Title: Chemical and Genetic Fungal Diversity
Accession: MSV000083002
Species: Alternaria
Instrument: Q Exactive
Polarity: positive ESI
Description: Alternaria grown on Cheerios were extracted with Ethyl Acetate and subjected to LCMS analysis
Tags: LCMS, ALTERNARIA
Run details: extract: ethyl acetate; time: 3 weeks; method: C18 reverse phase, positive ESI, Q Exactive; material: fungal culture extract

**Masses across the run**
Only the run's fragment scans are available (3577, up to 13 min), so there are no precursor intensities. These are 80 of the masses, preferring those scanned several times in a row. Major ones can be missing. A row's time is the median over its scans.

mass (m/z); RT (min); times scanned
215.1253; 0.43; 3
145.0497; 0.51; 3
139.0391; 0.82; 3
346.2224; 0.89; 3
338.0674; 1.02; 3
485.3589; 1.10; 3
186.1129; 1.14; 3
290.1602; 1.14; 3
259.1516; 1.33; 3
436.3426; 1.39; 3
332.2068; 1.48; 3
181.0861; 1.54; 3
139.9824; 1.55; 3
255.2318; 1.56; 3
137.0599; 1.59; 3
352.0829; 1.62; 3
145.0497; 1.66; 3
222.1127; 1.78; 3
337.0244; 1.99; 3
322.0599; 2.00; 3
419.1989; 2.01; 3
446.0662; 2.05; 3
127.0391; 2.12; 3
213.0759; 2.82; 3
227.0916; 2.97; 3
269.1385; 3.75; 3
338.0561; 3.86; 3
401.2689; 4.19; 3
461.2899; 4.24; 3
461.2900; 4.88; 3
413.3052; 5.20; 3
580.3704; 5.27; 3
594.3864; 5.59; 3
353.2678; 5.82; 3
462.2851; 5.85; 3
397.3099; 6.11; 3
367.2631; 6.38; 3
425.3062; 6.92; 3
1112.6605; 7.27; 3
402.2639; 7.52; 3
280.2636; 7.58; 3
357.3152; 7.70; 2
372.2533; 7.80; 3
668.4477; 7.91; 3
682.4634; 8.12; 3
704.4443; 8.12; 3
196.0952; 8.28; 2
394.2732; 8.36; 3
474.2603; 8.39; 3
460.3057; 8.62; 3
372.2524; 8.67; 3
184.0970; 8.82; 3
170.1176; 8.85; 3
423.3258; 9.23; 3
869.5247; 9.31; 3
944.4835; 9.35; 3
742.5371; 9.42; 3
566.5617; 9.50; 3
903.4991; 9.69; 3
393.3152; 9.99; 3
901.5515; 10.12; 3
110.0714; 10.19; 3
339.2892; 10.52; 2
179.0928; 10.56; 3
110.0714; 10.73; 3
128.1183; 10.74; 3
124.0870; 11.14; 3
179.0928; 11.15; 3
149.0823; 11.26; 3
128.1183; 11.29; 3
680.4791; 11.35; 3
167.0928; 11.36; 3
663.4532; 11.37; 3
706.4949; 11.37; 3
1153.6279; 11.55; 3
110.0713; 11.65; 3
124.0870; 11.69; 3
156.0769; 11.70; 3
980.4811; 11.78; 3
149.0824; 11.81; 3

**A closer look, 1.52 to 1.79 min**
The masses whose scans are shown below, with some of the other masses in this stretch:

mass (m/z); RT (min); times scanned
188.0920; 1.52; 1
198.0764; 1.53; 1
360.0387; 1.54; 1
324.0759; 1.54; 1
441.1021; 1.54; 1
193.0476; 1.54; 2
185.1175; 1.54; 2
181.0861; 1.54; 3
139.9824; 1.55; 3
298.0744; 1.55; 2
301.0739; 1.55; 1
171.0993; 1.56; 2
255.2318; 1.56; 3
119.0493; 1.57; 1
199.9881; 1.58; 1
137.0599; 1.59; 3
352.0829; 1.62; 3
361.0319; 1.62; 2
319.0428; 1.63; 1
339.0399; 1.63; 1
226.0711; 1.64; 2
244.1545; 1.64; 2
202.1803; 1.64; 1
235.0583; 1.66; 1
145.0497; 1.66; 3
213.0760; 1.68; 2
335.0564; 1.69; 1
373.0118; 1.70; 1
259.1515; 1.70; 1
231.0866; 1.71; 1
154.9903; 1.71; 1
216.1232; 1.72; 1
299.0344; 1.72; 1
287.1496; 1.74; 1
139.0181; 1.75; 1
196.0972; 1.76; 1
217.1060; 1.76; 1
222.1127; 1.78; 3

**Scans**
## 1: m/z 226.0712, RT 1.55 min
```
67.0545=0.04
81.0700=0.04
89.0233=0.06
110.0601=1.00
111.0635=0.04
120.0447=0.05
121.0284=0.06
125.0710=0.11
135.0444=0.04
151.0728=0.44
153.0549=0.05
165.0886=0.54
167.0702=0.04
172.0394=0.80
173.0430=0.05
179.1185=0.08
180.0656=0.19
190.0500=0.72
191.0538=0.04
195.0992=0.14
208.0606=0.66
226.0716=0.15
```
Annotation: Likely formula C10H11NO5 ([M+H]+, ion C10H12NO5+).
Ranked candidates for C10H11NO5 [M+H]+: O=C(O)CC(O)C(=O)Nc1ccccc1O (in silico) 0.07 | O=C(CC(O)C(=O)O)Nc1ccccc1O (in silico) 0.03 | something else 0.90
Peak assignments: 67.0545: C5H7+ | 81.0700: C6H9+ | 89.0233: C3H5O3+ | 110.0601: C6H8NO+ | 120.0447: C7H6NO+ | 121.0284: C7H5O2+ | 135.0444: C8H7O2+ loss of C2H5NO3 | 153.0549: C8H9O3+ loss of C2H3NO2 | 167.0702: C9H11O3+ loss of CHNO2 | 172.0394: C10H6NO2+ loss of 3 H2O | 180.0656: C9H10NO3+ loss of CH2O2 | 190.0500: C10H8NO3+ loss of 2 H2O | 208.0606: C10H10NO4+ loss of H2O | 226.0716: precursor

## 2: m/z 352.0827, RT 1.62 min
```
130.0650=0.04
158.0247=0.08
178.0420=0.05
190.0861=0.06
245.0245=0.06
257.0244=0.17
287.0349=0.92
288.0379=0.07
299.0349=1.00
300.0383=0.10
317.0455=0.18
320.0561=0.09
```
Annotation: Tentatively CC(=O)Nc1ccc(C(O)C(CO)NC(=O)C(Cl)Cl)cc1 (C13H16Cl2N2O4, [M+NH4]+). Class: Benzene and substituted derivatives.
Ranked candidates for C13H16Cl2N2O4 [M+NH4]+: CC(=O)Nc1ccc(C(O)C(CO)NC(=O)C(Cl)Cl)cc1 0.67 | CC(=O)Nc1cccc(C(O)C(CO)NC(=O)C(Cl)Cl)c1 (in silico) 0.03 | something else 0.30
Peak assignments: 130.0650: C9H8N+ | 178.0420: C10H9ClN+ | 190.0861: C11H12NO2+ | 245.0245: C10H11Cl2N2O+ | 257.0244: C11H11Cl2N2O+ | 287.0349: C12H13Cl2N2O2+ | 299.0349: C13H13Cl2N2O2+ loss of 2 H2O + NH3 | 317.0455: C13H15Cl2N2O3+ loss of H2O + NH3 | 320.0561: C12H16Cl2N3O3+ loss of CH4O

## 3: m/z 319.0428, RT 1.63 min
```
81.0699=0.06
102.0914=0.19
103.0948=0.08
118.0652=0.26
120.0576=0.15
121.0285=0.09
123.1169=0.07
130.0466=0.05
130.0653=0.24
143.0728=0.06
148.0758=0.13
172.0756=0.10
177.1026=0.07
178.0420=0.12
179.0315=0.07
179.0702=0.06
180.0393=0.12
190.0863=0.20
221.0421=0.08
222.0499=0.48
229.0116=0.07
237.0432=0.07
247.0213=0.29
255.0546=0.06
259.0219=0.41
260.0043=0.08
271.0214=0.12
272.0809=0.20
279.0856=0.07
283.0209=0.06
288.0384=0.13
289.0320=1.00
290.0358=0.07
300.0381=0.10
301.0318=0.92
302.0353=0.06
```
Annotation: Likely formula C13H12O8 ([M+Na]+, ion C13H12NaO8+).
Peak assignments: 81.0699: C6H9+ | 120.0576: C8H8O+• | 121.0285: C7H5O2+ | 179.0315: C7H8NaO4+ | 179.0702: C10H11O3+ | 221.0421: C9H10NaO5+ loss of C4H2O3 | 229.0116: C10H6NaO5+ loss of C3H6O3 | 247.0213: C10H8NaO6+ loss of C3H4O2 | 259.0219: C11H8NaO6+ loss of C2H4O2 | 271.0214: C12H8NaO6+ loss of CH4O2 | 289.0320: C12H10NaO7+ loss of CH2O | 301.0318: C13H10NaO7+ loss of H2O

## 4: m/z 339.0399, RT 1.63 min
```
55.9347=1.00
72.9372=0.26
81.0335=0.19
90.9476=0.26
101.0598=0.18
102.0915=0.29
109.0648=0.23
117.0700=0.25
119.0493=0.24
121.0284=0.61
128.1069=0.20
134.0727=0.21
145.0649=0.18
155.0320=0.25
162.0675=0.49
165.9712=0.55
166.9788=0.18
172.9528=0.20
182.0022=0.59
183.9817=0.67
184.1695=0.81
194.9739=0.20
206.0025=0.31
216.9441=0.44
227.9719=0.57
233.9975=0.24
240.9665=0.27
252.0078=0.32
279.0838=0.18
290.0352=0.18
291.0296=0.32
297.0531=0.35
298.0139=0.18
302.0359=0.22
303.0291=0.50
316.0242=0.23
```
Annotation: Likely iron adduct ion: FeC13H17NO6+.

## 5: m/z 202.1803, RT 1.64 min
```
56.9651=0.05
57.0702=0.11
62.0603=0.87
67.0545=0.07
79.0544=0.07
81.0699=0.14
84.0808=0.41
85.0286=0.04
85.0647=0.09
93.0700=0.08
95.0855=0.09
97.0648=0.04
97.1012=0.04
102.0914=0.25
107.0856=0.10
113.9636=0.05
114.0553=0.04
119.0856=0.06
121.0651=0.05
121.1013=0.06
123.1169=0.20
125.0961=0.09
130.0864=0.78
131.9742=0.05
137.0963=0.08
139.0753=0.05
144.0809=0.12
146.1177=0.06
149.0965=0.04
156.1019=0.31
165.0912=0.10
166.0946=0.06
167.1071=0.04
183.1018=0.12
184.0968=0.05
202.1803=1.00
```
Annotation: Likely formula C11H23NO2 ([M+H]+, ion C11H24NO2+).
Ranked candidates for C11H23NO2 [M+H]+: 4-Hydroxy-1-(2-hydroxyethyl)-2,2,6,6-tetramethylpiperidine, CC1(C)CC(O)CC(C)(C)N1CCO 0.07 | N-(2-hydroxyethyl)nonanamide, CCCCCCCCC(=O)NCCO 0.03 | something else 0.90
Peak assignments: 57.0702: C4H9+ | 62.0603: C2H8NO+ | 67.0545: C5H7+ | 79.0544: C6H7+ | 81.0699: C6H9+ | 84.0808: C5H10N+ | 85.0286: C4H5O2+ | 85.0647: C5H9O+ | 93.0700: C7H9+ | 95.0855: C7H11+ | 97.0648: C6H9O+ | 97.1012: C7H13+ | 102.0914: C5H12NO+ | 107.0856: C8H11+ | 121.1013: C9H13+ | 123.1169: C9H15+ | 125.0961: C8H13O+ | 130.0864: C6H12NO2+ loss of C5H12 | 146.1177: C7H16NO2+ loss of C4H8 | 202.1803: precursor

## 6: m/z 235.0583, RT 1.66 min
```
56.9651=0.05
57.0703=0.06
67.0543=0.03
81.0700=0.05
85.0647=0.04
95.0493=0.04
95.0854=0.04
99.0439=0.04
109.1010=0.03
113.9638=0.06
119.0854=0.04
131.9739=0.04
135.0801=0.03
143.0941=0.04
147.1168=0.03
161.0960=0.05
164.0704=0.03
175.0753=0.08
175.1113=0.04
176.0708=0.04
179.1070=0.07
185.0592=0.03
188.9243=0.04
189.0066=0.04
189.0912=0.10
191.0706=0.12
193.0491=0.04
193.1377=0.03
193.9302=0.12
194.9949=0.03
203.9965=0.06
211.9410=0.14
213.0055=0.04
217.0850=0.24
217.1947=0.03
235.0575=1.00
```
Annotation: Low-mass fragments fit 99.0439 C5H7O2+, 95.0854 C7H11+, 95.0493 C6H7O+, 85.0647 C5H9O+, 81.0700 C6H9+, 67.0543 C5H7+, 57.0703 C4H9+. No confident formula. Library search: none.

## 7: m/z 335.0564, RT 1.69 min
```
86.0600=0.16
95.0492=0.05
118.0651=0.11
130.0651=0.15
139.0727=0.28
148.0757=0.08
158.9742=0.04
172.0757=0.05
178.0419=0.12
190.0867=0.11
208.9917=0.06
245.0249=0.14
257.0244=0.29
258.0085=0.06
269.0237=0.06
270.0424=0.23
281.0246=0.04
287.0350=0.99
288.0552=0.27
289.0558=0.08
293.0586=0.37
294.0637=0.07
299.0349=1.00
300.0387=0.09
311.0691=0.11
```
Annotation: Appears at about the same time as scan 2, and the two masses fit one molecule, C13H16Cl2N2O4, as [M+NH4]+ there and [M+H]+ here. So this ion is probably C13H17Cl2N2O4+.
Ranked candidates for C13H16Cl2N2O4 [M+H]+: CC(=O)Nc1ccc(C(O)C(CO)NC(=O)C(Cl)Cl)cc1 0.50 | something else 0.50
Peak assignments: 86.0600: C4H8NO+ | 95.0492: C6H7O+ | 118.0651: C8H8N+ | 130.0651: C9H8N+ | 148.0757: C9H10NO+ | 172.0757: C11H10NO+ | 178.0419: C10H9ClN+ | 190.0867: C11H12NO2+ | 208.9917: C11H7Cl2+ | 245.0249: C10H11Cl2N2O+ loss of C3H6O3 | 257.0244: C11H11Cl2N2O+ loss of C2H6O3 | 258.0085: C11H10Cl2NO2+ loss of C2H7NO2 | 269.0237: C12H11Cl2N2O+ | 281.0246: C13H11Cl2N2O+ loss of 3 H2O | 287.0350: C12H13Cl2N2O2+ loss of CH4O2 | 293.0586: C12H17Cl2NO3+• | 299.0349: C13H13Cl2N2O2+ loss of 2 H2O

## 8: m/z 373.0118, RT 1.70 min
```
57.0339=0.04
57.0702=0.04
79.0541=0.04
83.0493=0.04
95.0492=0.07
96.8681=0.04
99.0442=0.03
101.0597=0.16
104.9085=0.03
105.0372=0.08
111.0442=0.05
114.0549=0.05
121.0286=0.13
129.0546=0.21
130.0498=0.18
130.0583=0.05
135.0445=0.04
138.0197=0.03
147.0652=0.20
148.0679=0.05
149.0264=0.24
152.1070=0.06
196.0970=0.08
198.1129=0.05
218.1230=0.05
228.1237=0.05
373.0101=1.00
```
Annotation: Appears at about the same time as scan 2, and together they fit one molecule, C13H16Cl2N2O4, as [M+NH4]+ there and [M+K]+ here. The ion is then C13H16Cl2KN2O4+.
Peak assignments: 57.0339: C3H5O+ | 57.0702: C4H9+ | 79.0541: C6H7+ | 83.0493: C5H7O+ | 95.0492: C6H7O+ | 99.0442: C5H7O2+ | 101.0597: C5H9O2+ | 111.0442: C6H7O2+ | 114.0549: C5H8NO2+ | 121.0286: C7H5O2+ | 129.0546: C6H9O3+ | 130.0498: C5H8NO3+ | 135.0445: C8H7O2+ | 147.0652: C6H11O4+ | 152.1070: C9H14NO+ | 196.0970: C10H14NO3+ | 198.1129: C10H16NO3+ | 373.0101: precursor

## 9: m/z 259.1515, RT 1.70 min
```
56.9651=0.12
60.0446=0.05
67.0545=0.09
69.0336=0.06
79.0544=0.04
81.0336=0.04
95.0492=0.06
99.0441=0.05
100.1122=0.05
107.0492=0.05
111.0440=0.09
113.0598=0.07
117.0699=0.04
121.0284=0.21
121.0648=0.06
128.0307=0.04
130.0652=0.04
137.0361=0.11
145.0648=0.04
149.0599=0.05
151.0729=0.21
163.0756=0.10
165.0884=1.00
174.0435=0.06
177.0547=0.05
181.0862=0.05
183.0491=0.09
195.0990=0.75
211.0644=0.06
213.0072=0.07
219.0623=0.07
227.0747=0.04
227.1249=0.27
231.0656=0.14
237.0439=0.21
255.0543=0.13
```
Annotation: Likely formula C9H18N6O3 ([M+H]+, ion C9H19N6O3+).
Ranked candidates for C9H18N6O3 [M+H]+: COCNc1nc(NCOC)nc(NCOC)n1 0.33 | COCNc1nc(N)nc(N(COC)COC)n1 0.09 | 4-N,5-N,6-N-tris(methoxymethyl)triazine-4,5,6-triamine, COCNc1nnnc(NCOC)c1NCOC 0.06 | something else 0.52
Peak assignments: 60.0446: C2H6NO+ | 67.0545: C5H7+ | 69.0336: C4H5O+ | 81.0336: C5H5O+ | 99.0441: C5H7O2+ | 100.1122: C6H14N+ | 165.0884: C6H9N6+ | 195.0990: C7H11N6O+ | 227.1249: C8H15N6O2+ loss of CH4O

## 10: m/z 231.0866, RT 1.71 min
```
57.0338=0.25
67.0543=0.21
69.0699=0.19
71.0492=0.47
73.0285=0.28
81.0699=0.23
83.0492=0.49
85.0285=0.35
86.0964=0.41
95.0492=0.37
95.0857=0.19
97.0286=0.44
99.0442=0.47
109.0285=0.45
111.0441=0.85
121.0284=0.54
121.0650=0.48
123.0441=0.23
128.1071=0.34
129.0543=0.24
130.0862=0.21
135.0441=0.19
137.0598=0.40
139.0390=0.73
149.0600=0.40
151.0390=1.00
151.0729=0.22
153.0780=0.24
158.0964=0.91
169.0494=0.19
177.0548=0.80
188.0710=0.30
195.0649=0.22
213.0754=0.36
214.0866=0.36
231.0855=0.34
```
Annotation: Mass differences fit H2O to 213.0754, 3 H2O to 177.0548, C5H8O4 to 99.0442, C6H10O4 to 85.0285. Low-mass fragments fit 139.0390 C7H7O3+, 129.0543 C6H9O3+, 123.0441 C7H7O2+, 121.0650 C8H9O+, 111.0441 C6H7O2+, 109.0285 C6H5O2+, 99.0442 C5H7O2+, 97.0286 C5H5O2+, 95.0857 C7H11+, 95.0492 C6H7O+, 85.0285 C4H5O2+, 83.0492 C5H7O+, 81.0699 C6H9+, 73.0285 C3H5O2+, 71.0492 C4H7O+, 69.0699 C5H9+, 67.0543 C5H7+, 57.0338 C3H5O+. No confident formula. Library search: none.

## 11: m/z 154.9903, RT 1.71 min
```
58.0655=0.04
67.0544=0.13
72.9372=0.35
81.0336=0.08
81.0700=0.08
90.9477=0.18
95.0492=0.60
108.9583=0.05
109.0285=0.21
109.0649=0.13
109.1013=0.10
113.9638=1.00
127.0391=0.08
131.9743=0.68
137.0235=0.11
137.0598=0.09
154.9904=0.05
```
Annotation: Likely iron adduct ion: FeC4H7N2O+. A better scan would help confirm this.

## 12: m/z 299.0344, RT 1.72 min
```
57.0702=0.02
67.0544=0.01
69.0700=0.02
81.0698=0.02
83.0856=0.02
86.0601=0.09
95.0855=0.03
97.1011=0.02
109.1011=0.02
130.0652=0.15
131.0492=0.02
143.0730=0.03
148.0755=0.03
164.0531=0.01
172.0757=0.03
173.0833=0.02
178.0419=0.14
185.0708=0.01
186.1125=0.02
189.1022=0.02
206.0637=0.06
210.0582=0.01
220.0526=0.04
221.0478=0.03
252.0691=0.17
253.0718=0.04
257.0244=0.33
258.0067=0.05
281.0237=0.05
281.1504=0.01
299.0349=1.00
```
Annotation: Likely formula C13H12Cl2N2O2 ([M+H]+, ion C13H13Cl2N2O2+).
Peak assignments: 57.0702: C4H9+ | 67.0544: C5H7+ | 69.0700: C5H9+ | 81.0698: C6H9+ | 83.0856: C6H11+ | 86.0601: C4H8NO+ | 95.0855: C7H11+ | 130.0652: C9H8N+ | 131.0492: C9H7O+ | 148.0755: C9H10NO+ | 172.0757: C11H10NO+ | 178.0419: C10H9ClN+ | 185.0708: C11H9N2O+ | 189.1022: C11H13N2O+ | 220.0526: C12H11ClNO+ loss of CH2ClNO | 221.0478: C11H10ClN2O+ loss of C2H3ClO | 257.0244: C11H11Cl2N2O+ loss of C2H2O | 281.0237: C13H11Cl2N2O+ loss of H2O | 299.0349: precursor

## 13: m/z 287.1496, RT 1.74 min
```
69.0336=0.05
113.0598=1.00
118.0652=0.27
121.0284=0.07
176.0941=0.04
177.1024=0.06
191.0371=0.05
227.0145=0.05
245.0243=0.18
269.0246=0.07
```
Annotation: Tentatively C=C(C)C(=O)OCCOCCOCCOC(=O)C(=C)C (C14H22O6, [M+H]+).
Ranked candidates for C14H22O6 [M+H]+: C=C(C)C(=O)OCCOCCOCCOC(=O)C(=C)C 0.62 | something else 0.38
Peak assignments: 69.0336: C4H5O+ | 113.0598: C6H9O2+ | 121.0284: C7H5O2+

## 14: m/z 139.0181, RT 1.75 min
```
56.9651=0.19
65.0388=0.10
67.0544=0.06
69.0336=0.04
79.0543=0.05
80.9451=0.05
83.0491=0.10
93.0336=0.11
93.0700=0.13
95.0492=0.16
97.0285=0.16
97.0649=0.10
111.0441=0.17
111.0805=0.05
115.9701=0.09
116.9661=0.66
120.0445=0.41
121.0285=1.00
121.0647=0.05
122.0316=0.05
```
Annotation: Low-mass fragments fit 65.0388 C5H5+. No confident formula. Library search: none.

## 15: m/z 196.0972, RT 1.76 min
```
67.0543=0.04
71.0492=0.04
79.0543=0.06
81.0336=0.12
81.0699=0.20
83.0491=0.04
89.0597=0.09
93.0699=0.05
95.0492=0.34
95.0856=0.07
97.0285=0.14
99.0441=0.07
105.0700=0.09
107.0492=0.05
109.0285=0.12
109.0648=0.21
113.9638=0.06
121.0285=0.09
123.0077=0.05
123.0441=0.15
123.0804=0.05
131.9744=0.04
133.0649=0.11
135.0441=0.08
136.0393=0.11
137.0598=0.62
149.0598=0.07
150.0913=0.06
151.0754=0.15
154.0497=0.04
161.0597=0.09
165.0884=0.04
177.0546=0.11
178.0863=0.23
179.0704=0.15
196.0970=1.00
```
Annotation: Best ion formula, uncertain: C10H14NO3+. A better scan would help confirm this.
Peak assignments: 67.0543: C5H7+ | 71.0492: C4H7O+ | 79.0543: C6H7+ | 81.0336: C5H5O+ | 81.0699: C6H9+ | 83.0491: C5H7O+ | 89.0597: C4H9O2+ | 93.0699: C7H9+ | 95.0492: C6H7O+ | 95.0856: C7H11+ | 97.0285: C5H5O2+ loss of C5H9NO | 99.0441: C5H7O2+ loss of C5H7NO | 105.0700: C8H9+ loss of C2H5NO3 | 107.0492: C7H7O+ loss of C3H7NO2 | 109.0285: C6H5O2+ loss of C4H9NO | 109.0648: C7H9O+ loss of C3H5NO2 | 121.0285: C7H5O2+ loss of C3H9NO | 123.0441: C7H7O2+ loss of C3H7NO | 123.0804: C8H11O+ loss of C2H3NO2 | 133.0649: C9H9O+ loss of CH5NO2 | 135.0441: C8H7O2+ loss of C2H7NO | 136.0393: C7H6NO2+ loss of C3H8O | 137.0598: C8H9O2+ loss of C2H5NO | 149.0598: C9H9O2+ loss of CH5NO | 150.0913: C9H12NO+ loss of CH2O2 | 151.0754: C9H11O2+ loss of CH3NO | 154.0497: C7H8NO3+ loss of C3H6 | 161.0597: C10H9O2+ loss of H2O + NH3 | 178.0863: C10H12NO2+ loss of H2O | 179.0704: C10H11O3+ loss of NH3 | 196.0970: precursor

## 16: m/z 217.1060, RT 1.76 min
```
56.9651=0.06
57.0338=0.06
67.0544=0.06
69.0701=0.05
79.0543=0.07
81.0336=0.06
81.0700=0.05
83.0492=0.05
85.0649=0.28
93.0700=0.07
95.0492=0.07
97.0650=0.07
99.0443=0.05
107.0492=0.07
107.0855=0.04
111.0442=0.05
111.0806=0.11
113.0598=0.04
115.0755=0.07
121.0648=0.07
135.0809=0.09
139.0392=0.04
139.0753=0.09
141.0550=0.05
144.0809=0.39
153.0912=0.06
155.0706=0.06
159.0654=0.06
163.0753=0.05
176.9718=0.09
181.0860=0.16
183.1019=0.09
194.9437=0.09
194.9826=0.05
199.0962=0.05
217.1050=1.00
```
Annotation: Mass differences fit 2 H2O to 181.0860, 3 H2O to 163.0753, CH2O2 + H2O to 153.0912, C5H8O4 to 85.0649. Low-mass fragments fit 159.0654 C7H11O4+, 155.0706 C8H11O3+, 141.0550 C7H9O3+, 115.0755 C6H11O2+, 113.0598 C6H9O2+, 111.0806 C7H11O+, 111.0442 C6H7O2+, 107.0855 C8H11+, 99.0443 C5H7O2+, 97.0650 C6H9O+, 95.0492 C6H7O+, 93.0700 C7H9+, 85.0649 C5H9O+, 83.0492 C5H7O+, 81.0700 C6H9+, 81.0336 C5H5O+, 79.0543 C6H7+, 69.0701 C5H9+, 67.0544 C5H7+, 57.0338 C3H5O+. No confident formula. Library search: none.

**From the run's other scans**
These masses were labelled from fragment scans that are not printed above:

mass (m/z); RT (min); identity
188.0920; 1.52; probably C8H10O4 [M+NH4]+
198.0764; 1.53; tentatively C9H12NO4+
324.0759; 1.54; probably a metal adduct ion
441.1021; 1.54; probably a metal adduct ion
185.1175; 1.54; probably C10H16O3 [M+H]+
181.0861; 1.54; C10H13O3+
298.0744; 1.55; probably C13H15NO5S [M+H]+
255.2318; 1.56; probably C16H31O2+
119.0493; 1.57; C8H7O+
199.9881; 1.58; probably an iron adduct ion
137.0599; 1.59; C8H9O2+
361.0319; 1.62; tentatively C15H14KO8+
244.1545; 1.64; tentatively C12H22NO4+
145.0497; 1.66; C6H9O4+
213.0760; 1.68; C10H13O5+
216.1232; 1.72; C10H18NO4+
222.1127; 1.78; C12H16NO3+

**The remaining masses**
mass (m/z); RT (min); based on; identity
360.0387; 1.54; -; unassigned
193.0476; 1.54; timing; probably [M+Na]+ of the molecule that gives 188.0920 (C8H10O4)
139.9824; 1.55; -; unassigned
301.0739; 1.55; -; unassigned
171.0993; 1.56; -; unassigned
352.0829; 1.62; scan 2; tentatively CC(=O)Nc1ccc(C(O)C(CO)NC(=O)C(Cl)Cl)cc1, C13H16Cl2N2O4 [M+NH4]+
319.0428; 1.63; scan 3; probably C13H12O8 [M+Na]+
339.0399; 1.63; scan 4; probably an iron adduct ion
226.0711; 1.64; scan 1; probably C10H11NO5 [M+H]+
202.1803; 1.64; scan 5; probably C11H23NO2 [M+H]+
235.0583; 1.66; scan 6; unassigned
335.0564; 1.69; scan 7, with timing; probably [M+H]+ of the molecule that gives 352.0829 (tentatively CC(=O)Nc1ccc(C(O)C(CO)NC(=O)C(Cl)Cl)cc1)
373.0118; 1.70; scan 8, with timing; probably [M+K]+ of the molecule that gives 352.0829 (tentatively CC(=O)Nc1ccc(C(O)C(CO)NC(=O)C(Cl)Cl)cc1)
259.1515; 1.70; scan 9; probably C9H18N6O3 [M+H]+
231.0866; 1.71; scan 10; unassigned
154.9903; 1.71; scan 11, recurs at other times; probably an iron adduct ion (perhaps background, or a peak's tail)
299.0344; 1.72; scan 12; probably C13H12Cl2N2O2 [M+H]+
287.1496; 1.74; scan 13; tentatively C=C(C)C(=O)OCCOCCOCCOC(=O)C(=C)C, C14H22O6 [M+H]+, usually a lab contaminant
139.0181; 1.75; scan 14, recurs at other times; unassigned (perhaps background, or a peak's tail)
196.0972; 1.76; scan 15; tentatively C10H14NO3+
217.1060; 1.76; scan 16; unassigned

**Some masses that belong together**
- At 1.52 min, 2 masses probably come from one molecule, C8H10O4: 188.0920 [M+NH4]+ and 193.0476 [M+Na]+.
- At 1.62 min, 3 masses probably come from one molecule, tentatively CC(=O)Nc1ccc(C(O)C(CO)NC(=O)C(Cl)Cl)cc1 (C13H16Cl2N2O4): 352.0829 [M+NH4]+, 335.0564 [M+H]+ and 373.0118 [M+K]+.